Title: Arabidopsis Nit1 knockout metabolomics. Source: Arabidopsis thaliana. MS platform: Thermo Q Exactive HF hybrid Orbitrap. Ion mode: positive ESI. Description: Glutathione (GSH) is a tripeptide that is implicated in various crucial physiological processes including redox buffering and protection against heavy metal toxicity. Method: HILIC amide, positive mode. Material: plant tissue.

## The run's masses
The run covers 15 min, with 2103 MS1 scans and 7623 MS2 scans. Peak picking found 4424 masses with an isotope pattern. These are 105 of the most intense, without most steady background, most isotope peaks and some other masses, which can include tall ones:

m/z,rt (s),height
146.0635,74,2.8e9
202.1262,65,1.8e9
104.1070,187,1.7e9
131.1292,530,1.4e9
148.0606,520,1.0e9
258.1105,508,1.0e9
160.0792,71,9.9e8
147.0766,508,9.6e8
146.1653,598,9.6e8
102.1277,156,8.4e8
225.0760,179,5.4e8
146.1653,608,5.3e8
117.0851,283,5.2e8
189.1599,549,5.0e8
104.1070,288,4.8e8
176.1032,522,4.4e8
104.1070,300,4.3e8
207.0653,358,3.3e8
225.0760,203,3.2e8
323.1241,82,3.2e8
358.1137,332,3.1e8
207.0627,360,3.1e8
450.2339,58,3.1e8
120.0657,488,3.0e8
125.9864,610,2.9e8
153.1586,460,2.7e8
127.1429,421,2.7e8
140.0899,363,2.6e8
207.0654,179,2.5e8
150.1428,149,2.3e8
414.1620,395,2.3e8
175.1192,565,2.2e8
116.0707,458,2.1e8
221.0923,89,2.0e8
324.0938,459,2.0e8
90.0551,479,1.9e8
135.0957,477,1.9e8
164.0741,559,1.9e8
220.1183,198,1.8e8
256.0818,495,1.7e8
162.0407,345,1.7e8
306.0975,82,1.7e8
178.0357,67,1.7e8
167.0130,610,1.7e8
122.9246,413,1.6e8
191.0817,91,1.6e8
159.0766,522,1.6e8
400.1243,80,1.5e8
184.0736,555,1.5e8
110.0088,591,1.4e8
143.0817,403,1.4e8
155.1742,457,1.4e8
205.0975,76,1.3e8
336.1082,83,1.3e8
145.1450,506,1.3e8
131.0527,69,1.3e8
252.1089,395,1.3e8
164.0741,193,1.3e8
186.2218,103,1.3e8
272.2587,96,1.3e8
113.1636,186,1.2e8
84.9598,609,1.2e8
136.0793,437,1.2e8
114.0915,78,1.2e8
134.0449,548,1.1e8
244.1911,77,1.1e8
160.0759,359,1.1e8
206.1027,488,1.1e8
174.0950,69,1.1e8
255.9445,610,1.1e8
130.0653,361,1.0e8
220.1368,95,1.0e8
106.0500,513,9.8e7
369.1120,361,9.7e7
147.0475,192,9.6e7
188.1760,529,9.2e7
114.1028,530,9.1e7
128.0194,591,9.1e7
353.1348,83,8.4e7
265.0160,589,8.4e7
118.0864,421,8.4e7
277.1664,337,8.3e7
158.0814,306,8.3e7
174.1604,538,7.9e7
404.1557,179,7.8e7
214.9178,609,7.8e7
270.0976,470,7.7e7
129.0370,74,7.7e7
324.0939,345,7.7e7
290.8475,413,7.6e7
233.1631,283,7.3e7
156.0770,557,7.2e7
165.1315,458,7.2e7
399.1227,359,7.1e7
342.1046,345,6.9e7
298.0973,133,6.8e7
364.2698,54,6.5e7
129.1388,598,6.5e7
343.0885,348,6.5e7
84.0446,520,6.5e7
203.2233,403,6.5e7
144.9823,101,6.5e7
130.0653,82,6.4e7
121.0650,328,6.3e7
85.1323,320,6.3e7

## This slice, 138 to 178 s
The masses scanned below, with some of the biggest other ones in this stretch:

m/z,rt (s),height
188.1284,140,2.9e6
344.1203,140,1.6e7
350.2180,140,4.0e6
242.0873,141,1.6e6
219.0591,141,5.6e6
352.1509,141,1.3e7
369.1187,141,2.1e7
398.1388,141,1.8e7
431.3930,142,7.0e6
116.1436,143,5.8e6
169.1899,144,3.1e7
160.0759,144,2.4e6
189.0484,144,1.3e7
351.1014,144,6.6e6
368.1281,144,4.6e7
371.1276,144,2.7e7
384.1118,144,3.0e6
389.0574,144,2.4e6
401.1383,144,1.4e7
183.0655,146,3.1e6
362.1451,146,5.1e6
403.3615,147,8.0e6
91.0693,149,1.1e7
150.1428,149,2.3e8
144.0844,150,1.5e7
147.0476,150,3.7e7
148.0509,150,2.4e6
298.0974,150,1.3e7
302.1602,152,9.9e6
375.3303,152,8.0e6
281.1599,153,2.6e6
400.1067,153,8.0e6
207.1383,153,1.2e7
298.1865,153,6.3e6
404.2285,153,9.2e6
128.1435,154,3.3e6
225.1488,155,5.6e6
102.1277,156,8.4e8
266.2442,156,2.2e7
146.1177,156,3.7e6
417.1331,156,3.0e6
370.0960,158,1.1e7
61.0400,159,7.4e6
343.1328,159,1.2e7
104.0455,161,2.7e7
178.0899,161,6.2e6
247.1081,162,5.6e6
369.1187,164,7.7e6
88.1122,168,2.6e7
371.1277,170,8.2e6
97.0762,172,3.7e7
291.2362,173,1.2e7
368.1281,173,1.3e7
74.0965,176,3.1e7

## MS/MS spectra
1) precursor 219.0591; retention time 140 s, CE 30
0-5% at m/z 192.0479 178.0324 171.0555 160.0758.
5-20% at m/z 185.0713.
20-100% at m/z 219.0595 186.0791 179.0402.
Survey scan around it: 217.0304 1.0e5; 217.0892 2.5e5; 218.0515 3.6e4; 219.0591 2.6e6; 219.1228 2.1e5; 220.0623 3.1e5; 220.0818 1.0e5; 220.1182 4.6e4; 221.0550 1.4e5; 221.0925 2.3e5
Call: Ion formula C11H11N2OS+; adduct and structure open. Confidence 0.99.
Fragment ions:
- 178.0324 C9H8NOS+ loss of C2H3N
- 179.0402 C9H9NOS+•
- 185.0713 C11H9N2O+ loss of H2S
- 186.0791 C11H10N2O+•
- 219.0595 C11H11N2OS+ (precursor)

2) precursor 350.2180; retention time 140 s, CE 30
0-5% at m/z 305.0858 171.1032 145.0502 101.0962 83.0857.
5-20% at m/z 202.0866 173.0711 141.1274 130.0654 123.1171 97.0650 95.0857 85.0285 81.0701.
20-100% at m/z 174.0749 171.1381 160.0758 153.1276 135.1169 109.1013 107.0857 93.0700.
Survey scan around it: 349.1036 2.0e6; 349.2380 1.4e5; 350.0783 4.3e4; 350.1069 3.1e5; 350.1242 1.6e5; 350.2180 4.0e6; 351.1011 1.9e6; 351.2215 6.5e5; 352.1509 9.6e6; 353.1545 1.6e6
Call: Ion formula C16H32NO7+; adduct and structure open. Confidence 1.00.
Fragment ions:
- 81.0701 C6H9+
- 83.0857 C6H11+
- 85.0285 C4H5O2+
- 93.0700 C7H9+
- 95.0857 C7H11+
- 97.0650 C6H9O+
- 101.0962 C6H13O+
- 107.0857 C8H11+
- 109.1013 C8H13+
- 123.1171 C9H15+
- 135.1169 C10H15+
- 141.1274 C9H17O+
- 153.1276 C10H17O+
- 160.0758 C10H10NO+
- 171.1381 C10H19O2+

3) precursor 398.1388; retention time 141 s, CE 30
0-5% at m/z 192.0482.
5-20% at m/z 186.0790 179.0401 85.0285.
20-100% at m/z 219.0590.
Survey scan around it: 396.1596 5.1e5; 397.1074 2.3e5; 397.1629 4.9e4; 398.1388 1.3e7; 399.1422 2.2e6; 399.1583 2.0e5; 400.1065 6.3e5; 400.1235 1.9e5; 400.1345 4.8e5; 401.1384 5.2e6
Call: Ion C17H24N3O6S+, likely [M+NH4]+ of C17H20N2O6S; structure open. Confidence 0.89.
Fragment ions:
- 85.0285 C4H5O2+
- 186.0790 C11H10N2O+•
- 192.0482 C10H10NOS+
- 219.0590 C11H11N2OS+

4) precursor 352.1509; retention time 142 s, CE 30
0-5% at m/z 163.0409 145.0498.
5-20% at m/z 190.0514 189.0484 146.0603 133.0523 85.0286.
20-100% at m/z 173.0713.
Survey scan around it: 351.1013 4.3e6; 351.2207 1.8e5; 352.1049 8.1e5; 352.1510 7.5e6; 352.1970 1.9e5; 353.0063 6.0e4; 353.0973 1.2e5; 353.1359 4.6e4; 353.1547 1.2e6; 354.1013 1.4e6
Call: Ion C16H22N3O6+, likely [M+NH4]+ of C16H18N2O6; structure open. Confidence 0.99.
Fragment ions:
- 85.0286 C4H5O2+
- 146.0603 C9H8NO+
- 173.0713 C10H9N2O+
Structure candidates for C16H18N2O6 [M+NH4]+, most likely first:
- 0.16 Cappariloside A, N#CCc1c[nH]c2cccc(OC3OC(CO)C(O)C(O)C3O)c12
- 0.04 N#CCc1cn(OC2OC(CO)C(O)C(O)C2O)c2ccccc12
- 0.04 N#CCc1c[nH]c2cc(OC3OC(CO)C(O)C(O)C3O)ccc12
- 0.76 not listed

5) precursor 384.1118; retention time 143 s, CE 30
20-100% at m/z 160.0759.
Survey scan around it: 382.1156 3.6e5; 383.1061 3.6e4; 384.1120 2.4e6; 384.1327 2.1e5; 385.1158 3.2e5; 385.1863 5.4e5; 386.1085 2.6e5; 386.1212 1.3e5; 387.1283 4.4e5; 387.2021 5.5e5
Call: Ion C17H22NO7S+, likely [M+H]+ of C17H21NO7S; structure open. Confidence 0.76.
Fragment ions:
- 160.0759 C10H10NO+

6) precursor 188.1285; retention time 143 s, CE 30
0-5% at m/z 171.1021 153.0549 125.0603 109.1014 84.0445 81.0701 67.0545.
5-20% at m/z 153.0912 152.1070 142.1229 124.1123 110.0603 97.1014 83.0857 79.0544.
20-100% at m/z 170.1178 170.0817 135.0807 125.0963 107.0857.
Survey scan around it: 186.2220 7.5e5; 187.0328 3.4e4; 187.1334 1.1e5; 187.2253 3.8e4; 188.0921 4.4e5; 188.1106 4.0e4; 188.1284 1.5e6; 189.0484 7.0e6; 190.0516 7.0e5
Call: Ion C9H18NO3+, likely [M+H]+ of C9H17NO3; structure open. Confidence 0.96. Likely class: Fatty Acyls.
Fragment ions:
- 67.0545 C5H7+
- 79.0544 C6H7+
- 83.0857 C6H11+
- 97.1014 C7H13+ loss of C2H5NO3
- 107.0857 C8H11+
- 110.0603 C6H8NO+
- 124.1123 C8H14N+ loss of CH2O2 + H2O
- 125.0963 C8H13O+ loss of CH5NO2
- 135.0807 C9H11O+ loss of 2 H2O + NH3
- 142.1229 C8H16NO+ loss of CH2O2
- 152.1070 C9H14NO+ loss of 2 H2O
- 153.0912 C9H13O2+ loss of H2O + NH3
- 170.1178 C9H16NO2+ loss of H2O
Structure candidates for C9H17NO3 [M+H]+, most likely first:
- 0.35 9-amino-9-oxononanoic acid, NC(=O)CCCCCCCC(=O)O
- 0.07 8-amino-7-oxononanoic acid, CC(N)C(=O)CCCCCC(=O)O
- 0.05 8-amino-2-methyl-8-oxooctanoic acid, CC(CCCCCC(N)=O)C(=O)O
- 0.53 not listed

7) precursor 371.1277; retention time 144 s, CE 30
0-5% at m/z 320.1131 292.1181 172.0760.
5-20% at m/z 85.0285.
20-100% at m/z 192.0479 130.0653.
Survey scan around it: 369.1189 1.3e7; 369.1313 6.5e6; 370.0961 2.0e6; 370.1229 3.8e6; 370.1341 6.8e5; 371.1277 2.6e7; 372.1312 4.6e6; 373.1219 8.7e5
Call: Ion C16H23N2O6S+, likely [M+NH4]+ of C16H19NO6S; structure open. Confidence 0.99. Likely class: Nucleoside and nucleotide analogues.
Fragment ions:
- 85.0285 C4H5O2+
- 130.0653 C9H8N+
- 172.0760 C11H10NO+
- 192.0479 C10H10NOS+
Structure candidates for C16H19NO6S [M+NH4]+, most likely first:
- 0.16 O=C(S)Cc1cn(C2OC(CO)C(O)C(O)C2O)c2ccccc12 (in silico)
- 0.11 O=C(Cc1c[nH]c2ccccc12)SC1OC(CO)C(O)C(O)C1O
- 0.73 not listed

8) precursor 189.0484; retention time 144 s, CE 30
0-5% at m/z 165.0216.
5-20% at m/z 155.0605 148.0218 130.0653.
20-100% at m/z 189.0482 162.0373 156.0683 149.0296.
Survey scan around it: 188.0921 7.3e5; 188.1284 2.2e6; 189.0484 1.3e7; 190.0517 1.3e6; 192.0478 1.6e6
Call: Ion formula C10H9N2S+; adduct and structure open. Confidence 1.00.
Fragment ions:
- 130.0653 C9H8N+ loss of CHNS
- 148.0218 C8H6NS+ loss of C2H3N
- 149.0296 C8H7NS+•
- 155.0605 C10H7N2+ loss of H2S
- 156.0683 C10H8N2+•
- 162.0373 C9H8NS+ loss of HCN
- 189.0482 C10H9N2S+ (precursor)

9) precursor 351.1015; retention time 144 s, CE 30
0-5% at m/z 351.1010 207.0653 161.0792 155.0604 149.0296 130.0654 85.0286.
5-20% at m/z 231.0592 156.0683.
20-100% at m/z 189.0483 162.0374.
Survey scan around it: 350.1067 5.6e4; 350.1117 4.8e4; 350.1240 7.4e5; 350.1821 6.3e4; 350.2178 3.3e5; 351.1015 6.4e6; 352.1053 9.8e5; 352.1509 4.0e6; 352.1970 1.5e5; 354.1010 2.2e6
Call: Ion C16H19N2O5S+, likely [M+H]+ of C16H18N2O5S; structure open. Confidence 0.76.
Fragment ions:
- 85.0286 C4H5O2+
- 162.0374 C9H8NS+
- 189.0483 C10H9N2S+
- 231.0592 C12H11N2OS+
- 351.1010 C16H19N2O5S+ (precursor)

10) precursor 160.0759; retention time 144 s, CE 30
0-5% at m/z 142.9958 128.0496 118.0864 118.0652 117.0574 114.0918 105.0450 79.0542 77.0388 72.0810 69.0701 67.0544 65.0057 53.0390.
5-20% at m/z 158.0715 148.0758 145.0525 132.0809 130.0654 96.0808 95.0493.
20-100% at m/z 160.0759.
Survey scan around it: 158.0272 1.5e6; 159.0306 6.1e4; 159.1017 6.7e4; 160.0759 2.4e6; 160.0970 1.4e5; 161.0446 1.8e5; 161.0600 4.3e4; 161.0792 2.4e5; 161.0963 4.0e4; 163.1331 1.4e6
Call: Ion formula C10H10NO+; adduct and structure open. Confidence 1.00. Likely class: Indoles and derivatives.
Fragment ions:
- 53.0390 C4H5+
- 67.0544 C5H7+ loss of C5H3NO
- 79.0542 C6H7+ loss of C4H3NO
- 95.0493 C6H7O+ loss of C4H3N
- 117.0574 C8H7N+•
- 118.0652 C8H8N+ loss of C2H2O
- 128.0496 C9H6N+ loss of CH4O
- 130.0654 C9H8N+ loss of CH2O
- 132.0809 C9H10N+ loss of CO
- 145.0525 C9H7NO+•
Structure candidates for C10H11NO2 [M+H-H2O]+, most likely first:
- 0.10 (4-methoxy-1H-indol-3-yl)methanol, COc1cccc2[nH]cc(CO)c12
- 0.90 not listed

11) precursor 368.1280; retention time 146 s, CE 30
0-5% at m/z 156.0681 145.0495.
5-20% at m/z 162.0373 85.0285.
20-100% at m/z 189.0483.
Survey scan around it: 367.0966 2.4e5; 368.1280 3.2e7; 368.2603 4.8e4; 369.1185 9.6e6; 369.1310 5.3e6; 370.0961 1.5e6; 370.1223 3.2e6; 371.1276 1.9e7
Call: Appears at about the same time as scan 9, and the two masses fit one molecule, C16H18N2O5S, as [M+H]+ there and [M+NH4]+ here. The ion is then C16H22N3O5S+.
Fragment ions:
- 85.0285 C4H5O2+
- 162.0373 C9H8NS+
- 189.0483 C10H9N2S+

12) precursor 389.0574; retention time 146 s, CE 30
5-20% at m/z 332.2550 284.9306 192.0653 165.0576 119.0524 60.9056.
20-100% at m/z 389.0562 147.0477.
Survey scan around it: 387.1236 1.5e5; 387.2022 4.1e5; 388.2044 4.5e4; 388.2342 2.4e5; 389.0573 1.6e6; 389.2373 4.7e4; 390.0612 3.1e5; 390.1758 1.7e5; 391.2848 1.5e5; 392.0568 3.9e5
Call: Comes out with scan 9, and together they fit one molecule, C16H18N2O5S, as [M+H]+ there and [M+K]+ here. That would make the ion C16H18KN2O5S+.
Fragment ions:
- 119.0524 C5H11OS+
- 147.0477 C6H11O2S+
- 165.0576 C6H13O3S+
- 192.0653 C10H10NO3+
- 389.0562 C16H18KN2O5S+ (precursor)

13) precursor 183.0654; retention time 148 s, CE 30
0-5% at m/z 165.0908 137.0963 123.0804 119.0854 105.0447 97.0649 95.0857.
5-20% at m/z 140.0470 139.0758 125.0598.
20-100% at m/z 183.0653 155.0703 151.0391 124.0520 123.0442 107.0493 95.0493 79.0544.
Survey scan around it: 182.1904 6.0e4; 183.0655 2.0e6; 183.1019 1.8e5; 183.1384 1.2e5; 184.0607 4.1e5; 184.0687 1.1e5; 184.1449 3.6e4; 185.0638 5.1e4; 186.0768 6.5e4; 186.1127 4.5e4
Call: Ion formula C9H11O4+; adduct and structure open. Confidence 1.00.
Fragment ions:
- 79.0544 C6H7+
- 95.0493 C6H7O+ loss of C3H4O3
- 107.0493 C7H7O+ loss of C2H4O3
- 123.0442 C7H7O2+ loss of C2H4O2
- 124.0520 C7H8O2+•
- 125.0598 C7H9O2+ loss of C2H2O2
- 139.0758 C8H11O2+ loss of CO2
- 140.0470 C7H8O3+•
- 151.0391 C8H7O3+ loss of CH4O
- 155.0703 C8H11O3+ loss of CO
- 183.0653 C9H11O4+ (precursor)

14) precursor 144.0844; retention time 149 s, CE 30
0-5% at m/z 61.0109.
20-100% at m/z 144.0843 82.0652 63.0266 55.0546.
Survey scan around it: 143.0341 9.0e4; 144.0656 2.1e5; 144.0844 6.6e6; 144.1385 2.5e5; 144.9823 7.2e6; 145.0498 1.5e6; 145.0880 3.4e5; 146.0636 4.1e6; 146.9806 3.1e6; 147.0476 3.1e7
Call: Ion C7H14NS+, likely [M]+ of C7H14NS; structure open. Confidence 0.83.
Fragment ions:
- 55.0546 C4H7+ loss of C3H7NS
- 63.0266 C2H7S+ loss of C5H7N
- 82.0652 C5H8N+ loss of C2H6S
- 144.0843 C7H14NS+ (precursor)
Structure candidates for C7H14NS [M]+, most likely first:
- 0.20 C[S+](C)CCCCC#N (in silico)
- 0.80 not listed

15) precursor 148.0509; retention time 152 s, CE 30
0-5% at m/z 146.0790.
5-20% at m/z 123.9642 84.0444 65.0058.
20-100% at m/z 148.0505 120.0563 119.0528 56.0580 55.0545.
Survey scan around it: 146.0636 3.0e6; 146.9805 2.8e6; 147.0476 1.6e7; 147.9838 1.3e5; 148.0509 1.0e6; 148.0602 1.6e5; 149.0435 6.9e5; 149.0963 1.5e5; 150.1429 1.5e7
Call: Neutral losses: CO to 120.0563. Low-mass fragments fit 84.0444 C4H6NO+, 55.0545 C4H7+. No confident formula. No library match.

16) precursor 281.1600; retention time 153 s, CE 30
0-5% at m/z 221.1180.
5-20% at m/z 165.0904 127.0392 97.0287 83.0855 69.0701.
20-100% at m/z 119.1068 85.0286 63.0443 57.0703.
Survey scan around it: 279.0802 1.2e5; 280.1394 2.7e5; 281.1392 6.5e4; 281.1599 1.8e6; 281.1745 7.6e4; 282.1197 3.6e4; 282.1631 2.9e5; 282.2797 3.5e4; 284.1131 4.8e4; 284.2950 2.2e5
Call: Ion C12H25O7+, likely [M+H]+ of C12H24O7; structure open. Confidence 0.97.
Fragment ions:
- 57.0703 C4H9+
- 63.0443 C2H7O2+
- 69.0701 C5H9+
- 83.0855 C6H11+
- 85.0286 C4H5O2+
- 97.0287 C5H5O2+
- 119.1068 C6H15O2+
- 127.0392 C6H7O3+
- 165.0904 C10H13O2+
Structure candidates for C12H24O7 [M+H]+, most likely first:
- 0.22 2-(2-butoxyethoxy)-6-(hydroxymethyl)oxane-3,4,5-triol, CCCCOCCOC1OC(CO)C(O)C(O)C1O (in silico)
- 0.78 not listed

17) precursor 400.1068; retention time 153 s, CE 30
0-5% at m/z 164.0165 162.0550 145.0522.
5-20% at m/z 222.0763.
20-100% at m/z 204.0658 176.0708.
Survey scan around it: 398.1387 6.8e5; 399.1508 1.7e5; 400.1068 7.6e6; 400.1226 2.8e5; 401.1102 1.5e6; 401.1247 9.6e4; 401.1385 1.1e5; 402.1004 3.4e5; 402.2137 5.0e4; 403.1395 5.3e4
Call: Ion formula probably C17H22NO8S+. Confidence 0.51.
Fragment ions:
- 176.0708 C10H10NO2+
- 204.0658 C11H10NO3+
- 222.0763 C11H12NO4+

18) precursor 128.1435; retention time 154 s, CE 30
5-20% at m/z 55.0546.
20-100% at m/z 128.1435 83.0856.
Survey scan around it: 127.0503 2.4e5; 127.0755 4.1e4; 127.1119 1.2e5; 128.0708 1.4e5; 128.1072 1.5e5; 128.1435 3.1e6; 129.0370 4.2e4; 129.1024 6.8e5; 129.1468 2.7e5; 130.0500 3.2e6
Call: Ion formula C8H18N+; adduct and structure open. Confidence 1.00.
Fragment ions:
- 55.0546 C4H7+ loss of C4H11N
- 83.0856 C6H11+ loss of C2H7N
- 128.1435 C8H18N+ (precursor)

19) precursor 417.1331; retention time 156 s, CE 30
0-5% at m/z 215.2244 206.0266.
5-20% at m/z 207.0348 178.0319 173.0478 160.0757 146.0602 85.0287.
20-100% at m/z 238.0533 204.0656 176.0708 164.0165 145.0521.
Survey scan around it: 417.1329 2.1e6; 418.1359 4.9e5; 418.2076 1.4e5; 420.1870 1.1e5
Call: Ion C17H25N2O8S+, likely [M+NH4]+ of C17H21NO8S; structure open. Confidence 0.96.
Fragment ions:
- 85.0287 C4H5O2+
- 145.0521 C9H7NO+•
- 146.0602 C9H8NO+
- 160.0757 C10H10NO+
- 164.0165 C8H6NOS+
- 176.0708 C10H10NO2+
- 178.0319 C9H8NOS+
- 204.0656 C11H10NO3+
- 206.0266 C10H8NO2S+
- 207.0348 C10H9NO2S+•
- 238.0533 C11H12NO3S+

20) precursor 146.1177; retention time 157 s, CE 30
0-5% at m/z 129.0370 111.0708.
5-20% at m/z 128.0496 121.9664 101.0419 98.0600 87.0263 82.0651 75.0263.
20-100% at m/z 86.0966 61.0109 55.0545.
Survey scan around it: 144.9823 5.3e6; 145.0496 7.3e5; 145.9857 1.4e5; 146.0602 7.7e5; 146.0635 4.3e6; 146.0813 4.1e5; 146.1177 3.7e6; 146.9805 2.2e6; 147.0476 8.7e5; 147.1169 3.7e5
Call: Ion formula C7H16NO2+; adduct and structure open. Confidence 1.00. Likely class: Carboxylic acids and derivatives.
Fragment ions:
- 55.0545 C4H7+ loss of C3H9NO2
- 82.0651 C5H8N+
- 86.0966 C5H12N+ loss of C2H4O2
- 98.0600 C5H8NO+

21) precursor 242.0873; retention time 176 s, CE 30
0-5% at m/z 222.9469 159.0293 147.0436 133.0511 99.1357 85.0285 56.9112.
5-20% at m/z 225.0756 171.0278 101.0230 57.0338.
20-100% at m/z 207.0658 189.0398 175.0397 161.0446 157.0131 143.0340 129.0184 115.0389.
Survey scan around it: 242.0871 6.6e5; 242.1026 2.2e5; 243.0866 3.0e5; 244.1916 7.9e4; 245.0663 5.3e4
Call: Ion C7H16NO8+, likely [M+NH4]+ of C7H12O8; structure open. Confidence 0.99.
Fragment ions:
- 57.0338 C3H5O+
- 101.0230 C4H5O3+
- 115.0389 C5H7O3+
- 129.0184 C5H5O4+
- 143.0340 C6H7O4+
- 157.0131 C6H5O5+
- 161.0446 C6H9O5+
- 189.0398 C7H9O6+ loss of 2 H2O + NH3
Structure candidates for C7H12O8 [M+NH4]+, most likely first:
- 0.08 2,3,4-trihydroxy-5-methoxyhexanedioic acid, COC(C(=O)O)C(O)C(O)C(O)C(=O)O (in silico)
- 0.07 2,3,5-trihydroxy-4-methoxyhexanedioic acid, COC(C(O)C(=O)O)C(O)C(O)C(=O)O
- 0.05 3,4,5,6-tetrahydroxy-3-methoxyoxane-2-carboxylic acid, COC1(O)C(C(=O)O)OC(O)C(O)C1O
- 0.80 not listed

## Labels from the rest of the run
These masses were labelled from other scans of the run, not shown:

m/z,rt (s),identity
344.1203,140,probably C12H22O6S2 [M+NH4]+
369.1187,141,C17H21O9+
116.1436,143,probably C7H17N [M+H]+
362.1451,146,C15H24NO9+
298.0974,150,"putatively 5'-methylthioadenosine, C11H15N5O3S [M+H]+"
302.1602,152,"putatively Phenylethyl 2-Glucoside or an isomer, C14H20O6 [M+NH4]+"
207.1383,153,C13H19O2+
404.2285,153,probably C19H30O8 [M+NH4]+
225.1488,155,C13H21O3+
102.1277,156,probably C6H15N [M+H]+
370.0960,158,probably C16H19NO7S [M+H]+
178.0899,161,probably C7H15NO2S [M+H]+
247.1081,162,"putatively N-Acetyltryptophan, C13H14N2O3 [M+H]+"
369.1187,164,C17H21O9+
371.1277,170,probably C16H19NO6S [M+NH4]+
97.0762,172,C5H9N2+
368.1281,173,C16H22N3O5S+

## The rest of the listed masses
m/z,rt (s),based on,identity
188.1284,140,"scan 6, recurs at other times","probably C9H17NO3 [M+H]+ (perhaps background, or a peak's tail)"
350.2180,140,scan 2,C16H32NO7+
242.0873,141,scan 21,probably C7H12O8 [M+NH4]+
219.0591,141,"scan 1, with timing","C11H11N2OS+, probably an in-source fragment of the molecule that gives 398.1388 (C17H20N2O6S)"
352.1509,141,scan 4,probably C16H18N2O6 [M+NH4]+
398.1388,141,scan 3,probably C17H20N2O6S [M+NH4]+
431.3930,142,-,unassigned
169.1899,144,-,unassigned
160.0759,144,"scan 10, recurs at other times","C10H10NO+ (perhaps background, or a peak's tail)"
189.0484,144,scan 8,C10H9N2S+
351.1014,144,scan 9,probably C16H18N2O5S [M+H]+
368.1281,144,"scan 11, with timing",probably [M+NH4]+ of the molecule that gives 351.1014 (C16H18N2O5S)
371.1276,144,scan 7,probably C16H19NO6S [M+NH4]+
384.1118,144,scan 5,probably C17H21NO7S [M+H]+
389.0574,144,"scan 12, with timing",probably [M+K]+ of the molecule that gives 351.1014 (C16H18N2O5S)
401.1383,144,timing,probably [M+NH4]+ of the molecule that gives 384.1118 (C17H21NO7S)
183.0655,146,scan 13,C9H11O4+
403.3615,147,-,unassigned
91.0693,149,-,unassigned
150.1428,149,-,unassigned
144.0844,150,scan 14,probably C7H14NS [M]+
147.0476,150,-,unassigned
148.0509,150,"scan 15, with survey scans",probably an isotope peak of 147.0476
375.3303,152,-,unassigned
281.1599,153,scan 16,probably C12H24O7 [M+H]+
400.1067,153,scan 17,tentatively C17H22NO8S+
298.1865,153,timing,probably [M+NH4]+ of the molecule that gives 281.1599 (C12H24O7)
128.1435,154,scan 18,C8H18N+
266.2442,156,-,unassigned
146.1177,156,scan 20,C7H16NO2+
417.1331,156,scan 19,probably C17H21NO8S [M+NH4]+
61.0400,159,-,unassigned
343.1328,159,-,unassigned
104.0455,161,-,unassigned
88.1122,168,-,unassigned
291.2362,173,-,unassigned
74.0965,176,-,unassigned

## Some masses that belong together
- At 141 s, 2 masses probably come from one molecule, C17H20N2O6S: 398.1388 [M+NH4]+ and 219.0591 fragment.
- At 144 s, 3 masses probably come from one molecule, C16H18N2O5S: 351.1014 [M+H]+, 368.1281 [M+NH4]+ and 389.0574 [M+K]+.
- At 144 s, 2 masses probably come from one molecule, C17H21NO7S: 384.1118 [M+H]+ and 401.1383 [M+NH4]+.
- At 153 s, 2 masses probably come from one molecule, C12H24O7: 281.1599 [M+H]+ and 298.1865 [M+NH4]+.